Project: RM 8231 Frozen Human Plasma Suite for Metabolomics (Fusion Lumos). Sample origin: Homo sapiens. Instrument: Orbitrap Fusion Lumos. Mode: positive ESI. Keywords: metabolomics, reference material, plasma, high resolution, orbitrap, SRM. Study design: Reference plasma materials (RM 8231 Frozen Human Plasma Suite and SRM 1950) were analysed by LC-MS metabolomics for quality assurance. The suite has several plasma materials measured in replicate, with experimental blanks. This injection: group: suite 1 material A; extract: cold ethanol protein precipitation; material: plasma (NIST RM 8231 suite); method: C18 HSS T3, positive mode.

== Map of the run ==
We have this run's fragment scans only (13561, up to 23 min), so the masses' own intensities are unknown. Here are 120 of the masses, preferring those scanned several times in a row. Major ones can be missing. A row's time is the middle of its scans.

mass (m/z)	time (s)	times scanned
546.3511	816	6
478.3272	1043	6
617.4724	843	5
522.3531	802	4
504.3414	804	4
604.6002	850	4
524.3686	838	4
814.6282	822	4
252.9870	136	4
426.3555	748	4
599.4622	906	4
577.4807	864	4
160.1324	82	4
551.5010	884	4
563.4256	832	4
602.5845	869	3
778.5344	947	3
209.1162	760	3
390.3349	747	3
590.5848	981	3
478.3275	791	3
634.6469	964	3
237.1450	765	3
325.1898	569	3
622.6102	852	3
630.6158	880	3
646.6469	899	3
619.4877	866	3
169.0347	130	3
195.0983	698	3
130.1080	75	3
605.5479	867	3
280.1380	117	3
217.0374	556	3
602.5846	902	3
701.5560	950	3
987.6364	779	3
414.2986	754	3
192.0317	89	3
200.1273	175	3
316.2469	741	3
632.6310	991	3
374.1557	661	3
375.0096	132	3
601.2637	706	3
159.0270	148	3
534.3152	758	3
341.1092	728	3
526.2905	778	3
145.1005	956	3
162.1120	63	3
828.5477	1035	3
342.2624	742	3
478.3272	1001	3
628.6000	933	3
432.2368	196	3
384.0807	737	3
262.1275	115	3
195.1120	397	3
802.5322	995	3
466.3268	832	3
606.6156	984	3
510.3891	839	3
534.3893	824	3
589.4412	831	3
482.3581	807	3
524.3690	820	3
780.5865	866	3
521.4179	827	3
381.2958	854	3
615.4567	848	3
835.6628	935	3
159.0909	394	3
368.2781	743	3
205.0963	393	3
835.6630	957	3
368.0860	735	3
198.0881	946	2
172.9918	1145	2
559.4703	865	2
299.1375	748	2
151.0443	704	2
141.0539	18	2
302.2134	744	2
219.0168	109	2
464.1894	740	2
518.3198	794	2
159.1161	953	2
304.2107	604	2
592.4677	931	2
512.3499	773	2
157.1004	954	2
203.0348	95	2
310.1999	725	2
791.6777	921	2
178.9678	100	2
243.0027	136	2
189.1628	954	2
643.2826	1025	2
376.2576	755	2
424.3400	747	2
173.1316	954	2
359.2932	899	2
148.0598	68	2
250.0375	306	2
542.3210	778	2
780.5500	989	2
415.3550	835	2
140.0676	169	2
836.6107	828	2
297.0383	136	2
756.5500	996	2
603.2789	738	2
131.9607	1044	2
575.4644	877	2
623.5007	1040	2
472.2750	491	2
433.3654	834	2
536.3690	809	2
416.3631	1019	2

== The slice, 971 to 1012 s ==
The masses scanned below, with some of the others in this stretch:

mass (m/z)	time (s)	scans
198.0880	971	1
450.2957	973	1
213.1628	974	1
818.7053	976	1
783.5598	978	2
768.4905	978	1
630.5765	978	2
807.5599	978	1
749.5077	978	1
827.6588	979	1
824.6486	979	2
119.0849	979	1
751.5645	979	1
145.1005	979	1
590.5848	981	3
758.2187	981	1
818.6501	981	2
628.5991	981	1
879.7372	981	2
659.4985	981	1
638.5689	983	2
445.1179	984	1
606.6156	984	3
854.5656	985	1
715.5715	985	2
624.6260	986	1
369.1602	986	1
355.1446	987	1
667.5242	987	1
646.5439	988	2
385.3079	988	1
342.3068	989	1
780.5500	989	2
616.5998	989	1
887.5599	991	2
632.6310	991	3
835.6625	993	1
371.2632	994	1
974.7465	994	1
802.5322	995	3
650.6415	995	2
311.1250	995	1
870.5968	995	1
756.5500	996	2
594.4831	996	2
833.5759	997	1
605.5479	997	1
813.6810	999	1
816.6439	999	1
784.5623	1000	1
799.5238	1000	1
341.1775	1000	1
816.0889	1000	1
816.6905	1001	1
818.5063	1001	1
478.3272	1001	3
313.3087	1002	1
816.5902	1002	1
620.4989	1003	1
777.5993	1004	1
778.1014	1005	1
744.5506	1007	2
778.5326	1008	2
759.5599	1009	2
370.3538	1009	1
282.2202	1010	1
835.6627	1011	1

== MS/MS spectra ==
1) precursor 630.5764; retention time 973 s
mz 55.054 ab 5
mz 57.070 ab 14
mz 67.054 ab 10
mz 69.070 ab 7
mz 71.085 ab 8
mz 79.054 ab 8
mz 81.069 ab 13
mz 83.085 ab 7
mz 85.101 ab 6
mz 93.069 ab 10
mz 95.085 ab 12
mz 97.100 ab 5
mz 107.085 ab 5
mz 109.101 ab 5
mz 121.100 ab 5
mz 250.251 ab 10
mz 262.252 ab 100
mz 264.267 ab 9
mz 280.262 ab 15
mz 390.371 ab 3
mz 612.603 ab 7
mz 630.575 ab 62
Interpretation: Low-mass fragments fit 109.101 C8H13+, 97.100 C7H13+, 95.085 C7H11+, 93.069 C7H9+, 85.101 C6H13+, 83.085 C6H11+, 81.069 C6H9+, 79.054 C6H7+, 71.085 C5H11+, 69.070 C5H9+, 67.054 C5H7+, 57.070 C4H9+.

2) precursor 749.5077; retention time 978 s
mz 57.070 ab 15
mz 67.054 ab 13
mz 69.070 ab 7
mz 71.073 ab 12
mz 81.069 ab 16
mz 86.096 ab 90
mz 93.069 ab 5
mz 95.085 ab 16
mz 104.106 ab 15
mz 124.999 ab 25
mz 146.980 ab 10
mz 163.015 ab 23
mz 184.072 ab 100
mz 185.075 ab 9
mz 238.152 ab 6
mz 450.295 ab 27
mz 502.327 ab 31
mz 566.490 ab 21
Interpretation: Low-mass fragments fit 104.106 C5H14NO+, 95.085 C7H11+, 93.069 C7H9+, 86.096 C5H12N+, 81.069 C6H9+, 69.070 C5H9+, 67.054 C5H7+, 57.070 C4H9+.

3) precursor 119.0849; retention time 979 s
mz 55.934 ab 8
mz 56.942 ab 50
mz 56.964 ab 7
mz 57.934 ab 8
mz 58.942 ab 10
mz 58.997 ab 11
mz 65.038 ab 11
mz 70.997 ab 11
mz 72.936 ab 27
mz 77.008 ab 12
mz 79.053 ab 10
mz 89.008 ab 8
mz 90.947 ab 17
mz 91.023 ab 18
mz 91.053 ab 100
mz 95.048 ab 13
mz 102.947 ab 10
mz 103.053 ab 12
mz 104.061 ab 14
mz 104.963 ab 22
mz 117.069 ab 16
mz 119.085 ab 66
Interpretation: Ion formula probably C9H11+.

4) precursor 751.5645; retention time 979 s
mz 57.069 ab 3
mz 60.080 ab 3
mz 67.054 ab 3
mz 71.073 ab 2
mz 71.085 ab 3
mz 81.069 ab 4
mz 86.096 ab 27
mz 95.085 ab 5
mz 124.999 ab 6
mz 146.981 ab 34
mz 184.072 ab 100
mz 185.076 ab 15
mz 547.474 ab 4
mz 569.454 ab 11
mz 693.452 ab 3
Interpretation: Tentatively the lipid PC 32:0;O (C40H81NO9P, [M]+). The selected precursor is its M+1 isotope peak.

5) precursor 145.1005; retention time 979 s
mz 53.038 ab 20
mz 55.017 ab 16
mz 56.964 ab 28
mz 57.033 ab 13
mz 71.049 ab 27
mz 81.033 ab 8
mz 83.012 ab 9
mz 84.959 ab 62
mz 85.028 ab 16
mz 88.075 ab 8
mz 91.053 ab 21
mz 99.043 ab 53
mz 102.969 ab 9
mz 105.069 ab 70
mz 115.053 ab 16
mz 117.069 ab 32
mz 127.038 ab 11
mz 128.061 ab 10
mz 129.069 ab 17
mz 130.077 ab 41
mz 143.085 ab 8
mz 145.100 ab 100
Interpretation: Ion formula C11H13+; adduct and structure open.

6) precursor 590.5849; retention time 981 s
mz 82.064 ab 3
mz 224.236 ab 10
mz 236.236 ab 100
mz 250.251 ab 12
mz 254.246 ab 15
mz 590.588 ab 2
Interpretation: Ion formula C39H76NO2+; adduct and structure open. Class: Sphingolipids.
Annotated peaks: 590.588: C39H76NO2+ precursor; 254.246: C16H32NO+; 250.251: C17H32N+; 236.236: C16H30N+; 224.236: C15H30N+

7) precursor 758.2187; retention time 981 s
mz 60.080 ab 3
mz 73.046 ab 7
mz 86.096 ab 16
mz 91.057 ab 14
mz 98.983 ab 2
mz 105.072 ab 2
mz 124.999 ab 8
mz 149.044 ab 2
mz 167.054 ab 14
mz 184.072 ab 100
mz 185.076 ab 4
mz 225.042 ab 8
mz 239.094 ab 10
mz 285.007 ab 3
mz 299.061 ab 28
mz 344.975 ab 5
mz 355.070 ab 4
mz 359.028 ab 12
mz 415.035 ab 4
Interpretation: Likely siloxane background ion. A better scan would help confirm this.

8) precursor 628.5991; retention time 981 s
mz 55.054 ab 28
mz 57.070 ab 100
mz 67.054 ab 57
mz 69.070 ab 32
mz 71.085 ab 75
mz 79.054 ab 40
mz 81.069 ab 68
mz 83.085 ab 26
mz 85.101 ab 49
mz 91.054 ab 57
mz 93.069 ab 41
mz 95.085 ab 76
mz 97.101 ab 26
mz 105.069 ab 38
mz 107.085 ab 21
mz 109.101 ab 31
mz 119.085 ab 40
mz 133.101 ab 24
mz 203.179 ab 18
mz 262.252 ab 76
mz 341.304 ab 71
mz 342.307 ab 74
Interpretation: Formula candidates: C42H78NO2+ 0.76. Under C42H78NO2+: assigned product ions: 262.252 C18H32N+, 203.179 C15H23+, 133.101 C10H13+, 119.085 C9H11+, 109.101 C8H13+, 107.085 C8H11+, 105.069 C8H9+, 97.101 C7H13+, 95.085 C7H11+, 93.069 C7H9+, 91.054 C7H7+, 85.101 C6H13+, 83.085 C6H11+, 81.069 C6H9+, 79.054 C6H7+, 71.085 C5H11+, 69.070 C5H9+, 67.054 C5H7+, 57.070 C4H9+, 55.054 C4H7+.

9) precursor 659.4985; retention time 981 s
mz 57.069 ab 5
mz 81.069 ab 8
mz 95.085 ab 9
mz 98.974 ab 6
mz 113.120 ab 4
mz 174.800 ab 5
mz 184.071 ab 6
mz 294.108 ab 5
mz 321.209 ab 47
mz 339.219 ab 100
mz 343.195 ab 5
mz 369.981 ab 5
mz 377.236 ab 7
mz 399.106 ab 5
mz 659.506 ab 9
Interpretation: Low-mass fragments fit 95.085 C7H11+, 81.069 C6H9+, 57.069 C4H9+.

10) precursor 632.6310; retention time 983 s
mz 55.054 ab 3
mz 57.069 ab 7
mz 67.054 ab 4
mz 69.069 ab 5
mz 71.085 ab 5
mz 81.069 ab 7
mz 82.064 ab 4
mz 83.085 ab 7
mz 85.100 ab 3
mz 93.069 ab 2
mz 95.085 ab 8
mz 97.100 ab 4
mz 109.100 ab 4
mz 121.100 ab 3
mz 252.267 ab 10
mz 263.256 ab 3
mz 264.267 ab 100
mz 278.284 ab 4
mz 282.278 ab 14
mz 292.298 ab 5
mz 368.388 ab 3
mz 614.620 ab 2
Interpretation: ceramide; Cer 18:1;O2/24:0; C42H83NO3; [M+H-H2O]+.
Annotated peaks: 292.298: C20H38N+; 282.278: C18H36NO+; 264.267: C18H34N+; 252.267: C17H34N+; 95.085: C7H11+; 83.085: C6H11+; 81.069: C6H9+; 71.085: C5H11+; 69.069: C5H9+; 57.069: C4H9+

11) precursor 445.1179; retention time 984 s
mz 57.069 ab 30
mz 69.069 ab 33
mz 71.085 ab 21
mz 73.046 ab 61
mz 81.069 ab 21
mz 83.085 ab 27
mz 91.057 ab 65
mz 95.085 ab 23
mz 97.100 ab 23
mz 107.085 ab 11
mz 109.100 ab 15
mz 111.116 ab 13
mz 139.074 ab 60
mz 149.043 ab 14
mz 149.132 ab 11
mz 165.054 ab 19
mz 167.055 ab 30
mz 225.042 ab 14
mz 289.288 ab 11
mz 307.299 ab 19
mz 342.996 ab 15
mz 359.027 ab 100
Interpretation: Ion formula probably C20H26KN2O5S+.
Annotated peaks: 165.054: C9H9O3+; 149.132: C11H17+; 149.043: C5H9O5+; 139.074: C8H11O2+; 111.116: C8H15+; 109.100: C8H13+; 107.085: C8H11+; 97.100: C7H13+; 95.085: C7H11+; 91.057: C4H11S+; 83.085: C6H11+; 81.069: C6H9+; 71.085: C5H11+; 69.069: C5H9+; 57.069: C4H9+

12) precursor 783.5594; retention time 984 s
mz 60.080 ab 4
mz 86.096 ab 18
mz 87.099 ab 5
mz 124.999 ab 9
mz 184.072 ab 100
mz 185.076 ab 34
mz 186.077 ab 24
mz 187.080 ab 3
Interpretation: Ion formula probably C41H81N2NaO8P+. Another ion of the same compound would help confirm this.
Annotated peaks: 86.096: C5H12N+

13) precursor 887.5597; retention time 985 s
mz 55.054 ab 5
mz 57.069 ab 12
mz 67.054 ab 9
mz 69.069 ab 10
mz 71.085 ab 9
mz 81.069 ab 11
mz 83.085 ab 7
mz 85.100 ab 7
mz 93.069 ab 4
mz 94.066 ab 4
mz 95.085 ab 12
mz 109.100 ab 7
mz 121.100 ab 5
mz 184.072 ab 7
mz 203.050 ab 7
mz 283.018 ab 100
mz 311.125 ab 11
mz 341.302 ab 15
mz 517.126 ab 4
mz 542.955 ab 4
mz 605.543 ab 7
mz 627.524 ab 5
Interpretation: Ion formula probably C47H84O13P+. Another ion of the same compound would help confirm this.

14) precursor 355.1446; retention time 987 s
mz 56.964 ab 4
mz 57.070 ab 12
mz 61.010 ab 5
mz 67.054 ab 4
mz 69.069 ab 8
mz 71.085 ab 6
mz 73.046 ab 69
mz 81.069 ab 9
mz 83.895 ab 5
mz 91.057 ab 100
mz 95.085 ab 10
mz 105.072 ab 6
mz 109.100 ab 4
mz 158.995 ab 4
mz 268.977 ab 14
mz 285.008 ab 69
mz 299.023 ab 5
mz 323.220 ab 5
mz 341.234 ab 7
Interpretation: Likely siloxane background ion.

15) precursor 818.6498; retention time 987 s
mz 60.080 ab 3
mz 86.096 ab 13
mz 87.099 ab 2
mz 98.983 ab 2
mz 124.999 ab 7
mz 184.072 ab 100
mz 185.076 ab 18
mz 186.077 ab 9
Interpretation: Likely the lipid PC 38:1 (C46H90NO8P, [M+H]+). The selected precursor is its M+2 isotope peak.

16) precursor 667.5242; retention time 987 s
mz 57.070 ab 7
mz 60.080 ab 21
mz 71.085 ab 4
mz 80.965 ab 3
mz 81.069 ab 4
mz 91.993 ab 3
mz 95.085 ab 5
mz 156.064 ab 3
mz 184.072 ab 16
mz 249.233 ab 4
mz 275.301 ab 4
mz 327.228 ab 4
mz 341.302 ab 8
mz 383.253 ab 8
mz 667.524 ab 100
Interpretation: Low-mass fragments fit 156.064 C7H10NO3+, 95.085 C7H11+, 81.069 C6H9+, 71.085 C5H11+, 60.080 C3H10N+, 57.070 C4H9+.

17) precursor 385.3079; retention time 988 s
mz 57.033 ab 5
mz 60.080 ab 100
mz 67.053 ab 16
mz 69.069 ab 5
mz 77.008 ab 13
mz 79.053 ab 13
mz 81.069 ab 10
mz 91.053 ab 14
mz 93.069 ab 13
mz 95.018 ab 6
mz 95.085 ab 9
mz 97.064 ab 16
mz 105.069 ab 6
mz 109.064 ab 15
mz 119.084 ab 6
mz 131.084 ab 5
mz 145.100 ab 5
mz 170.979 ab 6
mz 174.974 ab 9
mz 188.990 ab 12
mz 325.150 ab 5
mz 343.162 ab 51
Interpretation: Low-mass fragments fit 131.084 C10H11+, 119.084 C9H11+, 109.064 C7H9O+, 105.069 C8H9+, 97.064 C6H9O+, 95.085 C7H11+, 93.069 C7H9+, 91.053 C7H7+, 81.069 C6H9+, 79.053 C6H7+, 69.069 C5H9+, 67.053 C5H7+, 60.080 C3H10N+.

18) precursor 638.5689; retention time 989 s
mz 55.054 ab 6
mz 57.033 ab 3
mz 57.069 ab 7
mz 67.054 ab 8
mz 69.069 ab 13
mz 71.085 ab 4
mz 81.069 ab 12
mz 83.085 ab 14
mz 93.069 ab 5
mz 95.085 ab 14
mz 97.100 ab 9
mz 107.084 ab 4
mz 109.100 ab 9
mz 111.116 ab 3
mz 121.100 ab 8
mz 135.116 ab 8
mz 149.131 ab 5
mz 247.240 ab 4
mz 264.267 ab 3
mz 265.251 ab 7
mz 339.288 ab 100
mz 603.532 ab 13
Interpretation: diacylglycerol; DG 18:1_18:1; C39H72O5; [M+NH4]+. Chain lengths come from the fragments; sn-positions and double-bond positions are open.
Annotated peaks: 603.532: C39H71O4+; 339.288: C21H39O3+; 265.251: C18H33O+; 149.131: C11H17+; 135.116: C10H15+; 121.100: C9H13+; 109.100: C8H13+; 107.084: C8H11+; 97.100: C7H13+; 95.085: C7H11+; 93.069: C7H9+; 83.085: C6H11+; 81.069: C6H9+; 69.069: C5H9+; 67.054: C5H7+; 57.069: C4H9+; 55.054: C4H7+

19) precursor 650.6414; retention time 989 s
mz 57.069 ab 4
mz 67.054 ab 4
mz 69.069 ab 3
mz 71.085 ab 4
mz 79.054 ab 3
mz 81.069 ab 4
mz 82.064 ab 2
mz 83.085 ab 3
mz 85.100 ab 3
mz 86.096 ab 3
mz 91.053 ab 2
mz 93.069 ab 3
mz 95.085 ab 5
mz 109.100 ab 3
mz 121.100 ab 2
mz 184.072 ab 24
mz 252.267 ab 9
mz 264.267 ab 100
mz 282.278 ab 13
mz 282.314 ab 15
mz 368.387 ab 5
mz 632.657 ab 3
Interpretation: The fragments point to ceramide: Cer 18:1;O2/24:0, C42H83NO3, [M+H]+.
Annotated peaks: 368.387: C24H50NO+; 282.314: C19H40N+; 282.278: C18H36NO+; 264.267: C18H34N+; 252.267: C17H34N+; 95.085: C7H11+; 81.069: C6H9+

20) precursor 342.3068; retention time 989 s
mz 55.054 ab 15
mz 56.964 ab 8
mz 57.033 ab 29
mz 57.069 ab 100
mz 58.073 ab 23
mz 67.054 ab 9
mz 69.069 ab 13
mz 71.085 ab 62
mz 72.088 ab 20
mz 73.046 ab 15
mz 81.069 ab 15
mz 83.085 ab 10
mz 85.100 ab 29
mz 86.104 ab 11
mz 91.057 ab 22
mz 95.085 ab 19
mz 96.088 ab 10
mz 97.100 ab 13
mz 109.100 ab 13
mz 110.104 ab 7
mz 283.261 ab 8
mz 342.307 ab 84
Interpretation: Likely the lipid MG 18:0 (C21H42O4, [M+H-H2O]+). The selected precursor is its M+1 isotope peak.

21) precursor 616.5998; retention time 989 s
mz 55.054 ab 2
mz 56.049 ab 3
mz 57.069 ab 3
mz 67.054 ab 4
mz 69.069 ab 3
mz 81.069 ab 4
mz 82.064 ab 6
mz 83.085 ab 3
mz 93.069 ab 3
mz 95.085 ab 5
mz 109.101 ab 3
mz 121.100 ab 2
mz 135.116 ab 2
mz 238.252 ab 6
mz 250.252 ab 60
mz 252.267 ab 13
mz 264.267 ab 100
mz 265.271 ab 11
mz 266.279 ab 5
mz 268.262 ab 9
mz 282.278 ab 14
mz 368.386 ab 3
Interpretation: [M+H-H2O]+ of Cer 41:2;O2, C41H79NO3 (rule-based lipid annotation).
Annotated peaks: 282.278: C18H36NO+; 268.262: C17H34NO+; 264.267: C18H34N+; 252.267: C17H34N+; 250.252: C17H32N+; 238.252: C16H32N+; 95.085: C7H11+; 82.064: C5H8N+; 81.069: C6H9+

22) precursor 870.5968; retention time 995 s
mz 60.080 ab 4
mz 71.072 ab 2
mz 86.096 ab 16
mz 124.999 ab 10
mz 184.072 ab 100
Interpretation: Ion formula probably C51H85NO8P+. Class: Glycerophospholipids.
Annotated peaks: 184.072: C5H15NO4P+; 124.999: C2H6O4P+; 86.096: C5H12N+

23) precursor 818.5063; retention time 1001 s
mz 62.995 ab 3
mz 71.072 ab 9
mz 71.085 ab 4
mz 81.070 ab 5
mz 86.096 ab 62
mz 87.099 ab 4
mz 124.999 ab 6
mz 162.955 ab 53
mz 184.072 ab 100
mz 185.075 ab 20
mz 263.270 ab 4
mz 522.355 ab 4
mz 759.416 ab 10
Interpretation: Tentatively the lipid PC 36:5 (C44H78NO8P, [M+K]+). Another ion of the same compound would help confirm this.
Annotated peaks: 162.955: C2H5KO4P+; 86.096: C5H12N+; 81.070: C6H9+; 71.085: C5H11+

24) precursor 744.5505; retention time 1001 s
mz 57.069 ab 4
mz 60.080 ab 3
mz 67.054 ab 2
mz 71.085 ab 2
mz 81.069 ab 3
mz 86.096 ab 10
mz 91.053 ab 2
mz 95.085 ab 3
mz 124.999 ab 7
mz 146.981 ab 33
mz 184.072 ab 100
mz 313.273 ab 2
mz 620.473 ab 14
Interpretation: C41H79NO8P+; most likely C41H78NO8P as [M+H]+. No structure assigned. Class: Glycerophospholipids.
Annotated peaks: 184.072: C5H15NO4P+; 124.999: C2H6O4P+; 86.096: C5H12N+

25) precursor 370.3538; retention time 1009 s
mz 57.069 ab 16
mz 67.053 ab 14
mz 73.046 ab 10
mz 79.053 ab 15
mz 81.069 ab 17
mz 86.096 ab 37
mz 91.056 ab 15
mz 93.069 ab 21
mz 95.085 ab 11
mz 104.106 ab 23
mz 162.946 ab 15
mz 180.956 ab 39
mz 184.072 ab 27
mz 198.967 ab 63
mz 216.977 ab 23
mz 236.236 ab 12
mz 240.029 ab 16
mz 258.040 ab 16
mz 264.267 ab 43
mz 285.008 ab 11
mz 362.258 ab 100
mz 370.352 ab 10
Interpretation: Low-mass fragments fit 104.106 C5H14NO+, 95.085 C7H11+, 93.069 C7H9+, 86.096 C5H12N+, 81.069 C6H9+, 79.053 C6H7+, 67.053 C5H7+, 57.069 C4H9+.

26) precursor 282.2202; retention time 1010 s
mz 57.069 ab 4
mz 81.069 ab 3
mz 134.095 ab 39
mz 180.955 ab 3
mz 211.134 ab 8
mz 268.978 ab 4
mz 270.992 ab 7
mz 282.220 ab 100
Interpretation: Likely DBDPA, CC(C)(C)c1ccc(Nc2ccc(C(C)(C)C)cc2)cc1 (C20H27N, [M+H]+).
Possible structures for C20H27N [M+H]+ (probability): DBDPA, CC(C)(C)c1ccc(Nc2ccc(C(C)(C)C)cc2)cc1, p=72%; none of these, p=28%
Annotated peaks: 282.220: C20H28N+ precursor; 211.134: C15H17N+•; 134.095: C9H12N+; 81.069: C6H9+; 57.069: C4H9+ (piece *C(C)(C)C)

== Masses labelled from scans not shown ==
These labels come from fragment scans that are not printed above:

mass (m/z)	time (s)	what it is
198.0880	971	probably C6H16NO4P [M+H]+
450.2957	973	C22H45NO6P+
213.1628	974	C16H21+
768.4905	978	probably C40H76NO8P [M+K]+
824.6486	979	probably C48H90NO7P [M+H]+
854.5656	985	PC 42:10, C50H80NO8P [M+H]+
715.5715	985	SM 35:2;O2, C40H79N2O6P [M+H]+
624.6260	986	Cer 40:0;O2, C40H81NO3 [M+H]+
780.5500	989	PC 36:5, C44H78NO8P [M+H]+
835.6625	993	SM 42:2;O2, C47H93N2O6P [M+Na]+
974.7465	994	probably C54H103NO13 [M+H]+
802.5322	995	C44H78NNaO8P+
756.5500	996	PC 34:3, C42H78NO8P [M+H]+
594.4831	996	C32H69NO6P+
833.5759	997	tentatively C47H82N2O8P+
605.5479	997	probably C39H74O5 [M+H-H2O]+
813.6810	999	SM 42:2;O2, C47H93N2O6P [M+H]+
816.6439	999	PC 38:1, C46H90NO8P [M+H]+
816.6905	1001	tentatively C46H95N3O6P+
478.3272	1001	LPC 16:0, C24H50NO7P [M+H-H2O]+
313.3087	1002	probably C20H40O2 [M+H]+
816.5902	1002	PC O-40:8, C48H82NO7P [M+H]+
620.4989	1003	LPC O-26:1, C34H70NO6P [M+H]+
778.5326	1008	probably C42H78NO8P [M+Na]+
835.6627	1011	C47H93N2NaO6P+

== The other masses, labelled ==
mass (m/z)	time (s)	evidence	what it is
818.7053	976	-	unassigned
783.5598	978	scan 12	tentatively C41H81N2NaO8P+
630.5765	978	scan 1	unassigned
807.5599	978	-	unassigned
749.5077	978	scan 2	unassigned
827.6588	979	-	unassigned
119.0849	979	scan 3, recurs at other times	tentatively C9H11+ (perhaps background, or a peak's tail)
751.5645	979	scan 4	perhaps an isotope peak of C40H81NO9P+
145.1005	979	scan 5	probably C11H13+
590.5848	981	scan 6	C39H76NO2+
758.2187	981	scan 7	probably a siloxane background ion
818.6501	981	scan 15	perhaps an isotope peak of C46H91NO8P+
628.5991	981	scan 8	unassigned
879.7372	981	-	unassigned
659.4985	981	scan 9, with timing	probably [M+K]+ of the molecule that gives 638.5689 (DG 18:1_18:1)
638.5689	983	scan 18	DG 18:1_18:1, C39H72O5 [M+NH4]+
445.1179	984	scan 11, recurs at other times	tentatively C20H26KN2O5S+ (perhaps background, or a peak's tail)
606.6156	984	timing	probably [M+H-H2O]+ of the molecule that gives 624.6260 (Cer 40:0;O2)
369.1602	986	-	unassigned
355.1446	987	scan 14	probably a siloxane background ion
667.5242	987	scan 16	unassigned
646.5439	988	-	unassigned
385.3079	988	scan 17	unassigned
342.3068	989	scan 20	perhaps an isotope peak of C21H41O3+
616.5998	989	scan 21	Cer 41:2;O2, C41H79NO3 [M+H-H2O]+
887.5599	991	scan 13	tentatively C47H84O13P+
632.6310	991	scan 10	Cer 18:1;O2/24:0, C42H83NO3 [M+H-H2O]+
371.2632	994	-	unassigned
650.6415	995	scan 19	Cer 18:1;O2/24:0, C42H83NO3 [M+H]+
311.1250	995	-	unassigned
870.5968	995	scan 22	tentatively C51H85NO8P+
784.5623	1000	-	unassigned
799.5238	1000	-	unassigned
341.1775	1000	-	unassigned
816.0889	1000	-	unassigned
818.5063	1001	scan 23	tentatively PC 36:5, C44H78NO8P [M+K]+
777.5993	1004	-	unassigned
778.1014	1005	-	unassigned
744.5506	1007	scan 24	probably C41H78NO8P [M+H]+
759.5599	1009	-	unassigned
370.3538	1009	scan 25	unassigned
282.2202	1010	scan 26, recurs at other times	likely DBDPA, C20H27N [M+H]+, usually a lab contaminant (perhaps background, or a peak's tail)

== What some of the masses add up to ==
- At 983 s, 2 masses probably come from one molecule, DG 18:1_18:1 (C39H72O5): 638.5689 [M+NH4]+ and 659.4985 [M+K]+.
- At 986 s, 2 masses probably come from one molecule, Cer 40:0;O2 (C40H81NO3): 624.6260 [M+H]+ and 606.6156 [M+H-H2O]+.